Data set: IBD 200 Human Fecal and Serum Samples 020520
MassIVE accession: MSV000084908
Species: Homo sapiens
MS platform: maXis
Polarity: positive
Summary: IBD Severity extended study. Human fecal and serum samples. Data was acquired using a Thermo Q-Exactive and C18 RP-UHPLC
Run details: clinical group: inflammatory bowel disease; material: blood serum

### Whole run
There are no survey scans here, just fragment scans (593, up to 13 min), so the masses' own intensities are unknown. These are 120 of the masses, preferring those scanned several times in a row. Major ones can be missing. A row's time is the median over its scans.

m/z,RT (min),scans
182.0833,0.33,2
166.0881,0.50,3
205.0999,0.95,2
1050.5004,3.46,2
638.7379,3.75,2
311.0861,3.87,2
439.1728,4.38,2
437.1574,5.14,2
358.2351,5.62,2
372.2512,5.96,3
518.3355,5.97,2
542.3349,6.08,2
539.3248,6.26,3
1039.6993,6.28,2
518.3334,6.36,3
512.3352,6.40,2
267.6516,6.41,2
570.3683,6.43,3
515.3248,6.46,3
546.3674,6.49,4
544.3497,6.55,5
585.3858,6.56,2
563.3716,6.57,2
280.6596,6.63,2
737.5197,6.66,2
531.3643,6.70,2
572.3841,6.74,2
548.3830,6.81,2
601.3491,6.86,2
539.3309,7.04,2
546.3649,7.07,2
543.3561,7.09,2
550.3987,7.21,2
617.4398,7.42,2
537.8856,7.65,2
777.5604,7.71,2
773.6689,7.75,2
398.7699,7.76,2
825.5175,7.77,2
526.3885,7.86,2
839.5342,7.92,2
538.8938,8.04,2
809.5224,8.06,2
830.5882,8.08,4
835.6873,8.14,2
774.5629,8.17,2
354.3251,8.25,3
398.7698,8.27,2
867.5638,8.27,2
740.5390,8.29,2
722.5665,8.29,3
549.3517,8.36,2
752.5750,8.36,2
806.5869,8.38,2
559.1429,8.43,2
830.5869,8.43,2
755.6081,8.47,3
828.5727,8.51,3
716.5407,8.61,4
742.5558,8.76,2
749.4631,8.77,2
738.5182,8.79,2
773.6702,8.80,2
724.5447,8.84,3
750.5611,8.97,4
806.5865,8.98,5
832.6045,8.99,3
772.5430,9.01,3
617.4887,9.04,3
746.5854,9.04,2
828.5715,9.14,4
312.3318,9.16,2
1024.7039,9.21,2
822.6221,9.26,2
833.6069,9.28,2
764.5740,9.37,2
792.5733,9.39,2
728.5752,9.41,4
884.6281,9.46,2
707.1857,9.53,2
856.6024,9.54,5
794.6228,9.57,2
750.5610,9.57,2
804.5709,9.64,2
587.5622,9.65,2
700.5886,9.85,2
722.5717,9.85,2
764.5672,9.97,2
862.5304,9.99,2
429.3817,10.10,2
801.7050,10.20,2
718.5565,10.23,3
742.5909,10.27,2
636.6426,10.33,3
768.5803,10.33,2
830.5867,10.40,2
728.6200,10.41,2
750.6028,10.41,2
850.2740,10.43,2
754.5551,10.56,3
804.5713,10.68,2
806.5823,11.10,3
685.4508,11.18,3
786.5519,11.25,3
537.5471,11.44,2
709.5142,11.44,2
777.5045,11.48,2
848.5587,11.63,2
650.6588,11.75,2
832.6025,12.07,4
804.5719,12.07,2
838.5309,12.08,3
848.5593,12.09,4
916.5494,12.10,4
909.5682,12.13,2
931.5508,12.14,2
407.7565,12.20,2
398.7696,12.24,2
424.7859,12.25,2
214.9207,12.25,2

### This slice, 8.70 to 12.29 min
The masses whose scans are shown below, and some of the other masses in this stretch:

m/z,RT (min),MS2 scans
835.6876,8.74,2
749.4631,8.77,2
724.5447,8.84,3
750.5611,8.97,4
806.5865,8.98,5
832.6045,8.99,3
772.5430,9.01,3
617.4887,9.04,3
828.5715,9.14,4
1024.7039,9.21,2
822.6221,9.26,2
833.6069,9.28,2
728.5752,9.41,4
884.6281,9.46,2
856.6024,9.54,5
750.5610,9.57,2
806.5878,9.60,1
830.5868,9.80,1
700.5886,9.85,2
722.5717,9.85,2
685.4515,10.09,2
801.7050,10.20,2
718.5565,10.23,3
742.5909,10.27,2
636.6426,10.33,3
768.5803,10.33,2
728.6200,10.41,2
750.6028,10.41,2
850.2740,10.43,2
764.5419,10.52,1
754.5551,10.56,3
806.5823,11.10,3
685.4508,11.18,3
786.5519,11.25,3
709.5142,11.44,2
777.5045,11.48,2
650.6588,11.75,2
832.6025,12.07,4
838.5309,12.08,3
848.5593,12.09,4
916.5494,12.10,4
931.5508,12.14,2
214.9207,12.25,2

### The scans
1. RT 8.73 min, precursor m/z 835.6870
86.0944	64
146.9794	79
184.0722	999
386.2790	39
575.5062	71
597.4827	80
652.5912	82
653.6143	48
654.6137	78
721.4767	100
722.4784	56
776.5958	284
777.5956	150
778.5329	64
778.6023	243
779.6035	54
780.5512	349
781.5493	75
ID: Best ion formula, uncertain: C46H96N2O8P+.

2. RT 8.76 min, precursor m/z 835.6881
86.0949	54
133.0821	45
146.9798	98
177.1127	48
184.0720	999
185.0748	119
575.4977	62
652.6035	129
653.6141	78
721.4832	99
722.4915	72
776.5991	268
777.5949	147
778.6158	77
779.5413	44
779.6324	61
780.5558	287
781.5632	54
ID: C46H96N2O8P+; most likely C46H92NO8P as [M+NH4]+. No structure assigned. (p = 0.76).
Fragment ions:
- 779.6324 C42H88N2O8P+ (loss of C4H8)
- 652.6035 C44H78NO2+
- 86.0949 C5H12N+

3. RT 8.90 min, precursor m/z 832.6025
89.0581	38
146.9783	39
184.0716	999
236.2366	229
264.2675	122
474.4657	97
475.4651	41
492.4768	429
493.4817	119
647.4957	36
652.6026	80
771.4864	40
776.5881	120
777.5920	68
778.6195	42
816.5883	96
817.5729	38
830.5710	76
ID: Best ion formula, uncertain: C45H87NO10P+. A better scan would help confirm this. (p = 0.76).
Fragment ions:
- 777.5920 C43H86O9P+ (loss of C2HNO)
- 652.6026 C44H78NO2+
- 492.4768 C32H62NO2+
- 474.4657 C32H60NO+
- 264.2675 C18H34N+
- 236.2366 C16H30N+

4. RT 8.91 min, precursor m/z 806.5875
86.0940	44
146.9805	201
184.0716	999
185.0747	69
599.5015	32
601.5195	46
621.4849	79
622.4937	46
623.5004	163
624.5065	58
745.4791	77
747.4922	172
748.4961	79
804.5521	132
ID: Best ion formula, uncertain: C45H86KNO6P+. Another ion of the same compound would help confirm this. (p = 0.51)

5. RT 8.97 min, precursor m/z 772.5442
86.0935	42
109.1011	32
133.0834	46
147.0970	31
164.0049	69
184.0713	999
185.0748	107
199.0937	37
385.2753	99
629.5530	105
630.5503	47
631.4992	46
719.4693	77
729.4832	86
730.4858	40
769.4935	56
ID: Tentatively the lipid PC 34:3;O (C42H78NO9P, [M+H]+). (p = 0.59).
Fragment ions:
- 629.5530 C41H73O4+

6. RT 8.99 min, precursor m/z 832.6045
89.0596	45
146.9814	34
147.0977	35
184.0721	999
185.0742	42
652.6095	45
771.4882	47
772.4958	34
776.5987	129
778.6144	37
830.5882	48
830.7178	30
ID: Best ion formula, uncertain: C45H87NO10P+. A better scan would help confirm this. (p = 0.71)

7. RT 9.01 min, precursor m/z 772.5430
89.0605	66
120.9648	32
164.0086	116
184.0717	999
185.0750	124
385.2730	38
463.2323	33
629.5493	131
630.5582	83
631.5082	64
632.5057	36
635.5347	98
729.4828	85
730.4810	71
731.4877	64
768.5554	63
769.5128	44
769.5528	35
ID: Tentatively the lipid PC 34:3;O (C42H78NO9P, [M+H]+). (p = 0.56).
Fragment ions:
- 635.5347 C36H76O6P+
- 629.5493 C41H73O4+

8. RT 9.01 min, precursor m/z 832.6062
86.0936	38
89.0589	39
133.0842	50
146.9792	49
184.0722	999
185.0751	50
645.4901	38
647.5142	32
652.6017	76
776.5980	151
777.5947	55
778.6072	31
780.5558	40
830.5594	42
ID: Best ion formula, uncertain: C45H87NO10P+. A better scan would help confirm this. (p = 0.64).
Fragment ions:
- 780.5558 C44H79NO8P+
- 777.5947 C43H86O9P+ (loss of C2HNO)

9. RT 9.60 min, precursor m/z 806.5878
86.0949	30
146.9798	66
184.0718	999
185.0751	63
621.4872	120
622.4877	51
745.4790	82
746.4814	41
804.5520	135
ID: Tentatively the lipid PC 35:1;O2 (C43H84NO10P, [M+H]+). (p = 0.63)

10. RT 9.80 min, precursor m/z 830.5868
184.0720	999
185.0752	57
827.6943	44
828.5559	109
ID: Best ion formula, uncertain: C45H85NO10P+.

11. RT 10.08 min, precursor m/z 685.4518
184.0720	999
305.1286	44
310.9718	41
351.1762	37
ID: Probably PC 28:5, C36H62NO8P, as [M+NH4]+. A better scan would help confirm this. (p = 0.73)

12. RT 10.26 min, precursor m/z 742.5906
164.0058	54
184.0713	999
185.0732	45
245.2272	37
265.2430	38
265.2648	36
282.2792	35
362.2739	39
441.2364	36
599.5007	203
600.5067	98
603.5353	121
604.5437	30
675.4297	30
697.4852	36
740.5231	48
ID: Best ion formula, uncertain: C41H81N3O6P+. Another ion of the same compound would help confirm this. (p = 0.53)

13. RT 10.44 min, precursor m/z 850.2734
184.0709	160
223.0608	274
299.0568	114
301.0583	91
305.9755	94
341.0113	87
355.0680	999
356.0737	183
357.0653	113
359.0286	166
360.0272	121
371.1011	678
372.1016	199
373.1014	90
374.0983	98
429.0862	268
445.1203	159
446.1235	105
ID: Likely siloxane background ion. (p = 0.95)

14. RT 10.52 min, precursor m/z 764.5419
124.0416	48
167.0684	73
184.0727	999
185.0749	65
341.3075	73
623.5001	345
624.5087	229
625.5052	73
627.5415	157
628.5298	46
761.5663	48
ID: Tentatively the lipid PS 34:0 (C40H78NO10P, [M+H]+). (p = 0.64).
Fragment ions:
- 623.5001 C34H72O7P+
- 167.0684 C9H11O3+

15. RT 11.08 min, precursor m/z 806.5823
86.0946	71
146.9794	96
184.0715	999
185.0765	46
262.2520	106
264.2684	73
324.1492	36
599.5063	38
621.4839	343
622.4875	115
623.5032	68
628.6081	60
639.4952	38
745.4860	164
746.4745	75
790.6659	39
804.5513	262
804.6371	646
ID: Tentatively the lipid PC 35:1;O2 (C43H84NO10P, [M+H]+). (p = 0.60).
Fragment ions:
- 621.4839 C34H70O7P+
- 264.2684 C18H34N+
- 262.2520 C18H32N+
- 86.0946 C5H12N+

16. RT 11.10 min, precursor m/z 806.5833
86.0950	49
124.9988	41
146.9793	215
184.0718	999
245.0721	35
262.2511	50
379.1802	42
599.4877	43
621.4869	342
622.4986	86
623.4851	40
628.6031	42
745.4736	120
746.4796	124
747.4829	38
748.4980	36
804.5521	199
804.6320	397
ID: Tentatively the lipid PC 35:1;O2 (C43H84NO10P, [M+H]+). (p = 0.60).
Fragment ions:
- 628.6031 C42H78NO2+
- 622.4986 C37H68NO6+
- 599.4877 C35H67O7+
- 262.2511 C18H32N+
- 124.9988 C2H6O4P+
- 86.0950 C5H12N+

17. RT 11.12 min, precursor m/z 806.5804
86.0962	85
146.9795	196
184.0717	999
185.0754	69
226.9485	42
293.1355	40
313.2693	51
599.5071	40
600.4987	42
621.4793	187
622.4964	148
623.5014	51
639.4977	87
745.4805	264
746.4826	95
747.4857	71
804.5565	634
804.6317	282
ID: Tentatively the lipid PC 35:1;O2 (C43H84NO10P, [M+H]+).

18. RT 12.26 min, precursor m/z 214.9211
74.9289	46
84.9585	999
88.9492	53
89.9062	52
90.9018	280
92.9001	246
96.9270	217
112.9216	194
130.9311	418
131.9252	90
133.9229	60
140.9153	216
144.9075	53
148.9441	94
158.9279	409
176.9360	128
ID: Likely inorganic or metal-containing ion. (p = 0.80)

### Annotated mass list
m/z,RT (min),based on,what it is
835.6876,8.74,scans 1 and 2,probably C46H92NO8P [M+NH4]+
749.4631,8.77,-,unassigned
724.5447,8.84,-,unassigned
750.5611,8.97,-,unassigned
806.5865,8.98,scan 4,tentatively C45H86KNO6P+
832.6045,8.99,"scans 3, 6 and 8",tentatively C45H87NO10P+
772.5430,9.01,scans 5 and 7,"tentatively PC 34:3;O, C42H78NO9P [M+H]+"
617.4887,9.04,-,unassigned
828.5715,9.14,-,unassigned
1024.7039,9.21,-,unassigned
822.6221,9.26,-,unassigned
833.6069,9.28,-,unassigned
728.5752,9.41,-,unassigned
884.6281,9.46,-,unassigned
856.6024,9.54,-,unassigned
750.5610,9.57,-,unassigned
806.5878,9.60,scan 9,"tentatively PC 35:1;O2, C43H84NO10P [M+H]+"
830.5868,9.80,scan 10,tentatively C45H85NO10P+
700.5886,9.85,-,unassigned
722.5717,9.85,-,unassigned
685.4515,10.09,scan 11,"likely PC 28:5, C36H62NO8P [M+NH4]+"
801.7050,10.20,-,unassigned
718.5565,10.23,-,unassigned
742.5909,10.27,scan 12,tentatively C41H81N3O6P+
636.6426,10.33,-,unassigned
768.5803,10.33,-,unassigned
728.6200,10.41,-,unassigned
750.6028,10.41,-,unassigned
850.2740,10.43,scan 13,probably a siloxane background ion
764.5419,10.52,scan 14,"tentatively PS 34:0, C40H78NO10P [M+H]+"
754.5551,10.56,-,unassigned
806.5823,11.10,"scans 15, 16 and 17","tentatively PC 35:1;O2, C43H84NO10P [M+H]+"
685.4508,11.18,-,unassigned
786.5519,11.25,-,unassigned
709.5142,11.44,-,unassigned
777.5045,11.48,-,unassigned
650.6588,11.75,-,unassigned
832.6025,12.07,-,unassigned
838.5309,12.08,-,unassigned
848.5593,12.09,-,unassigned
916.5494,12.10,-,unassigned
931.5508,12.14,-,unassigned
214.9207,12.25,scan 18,probably an inorganic or metal-containing ion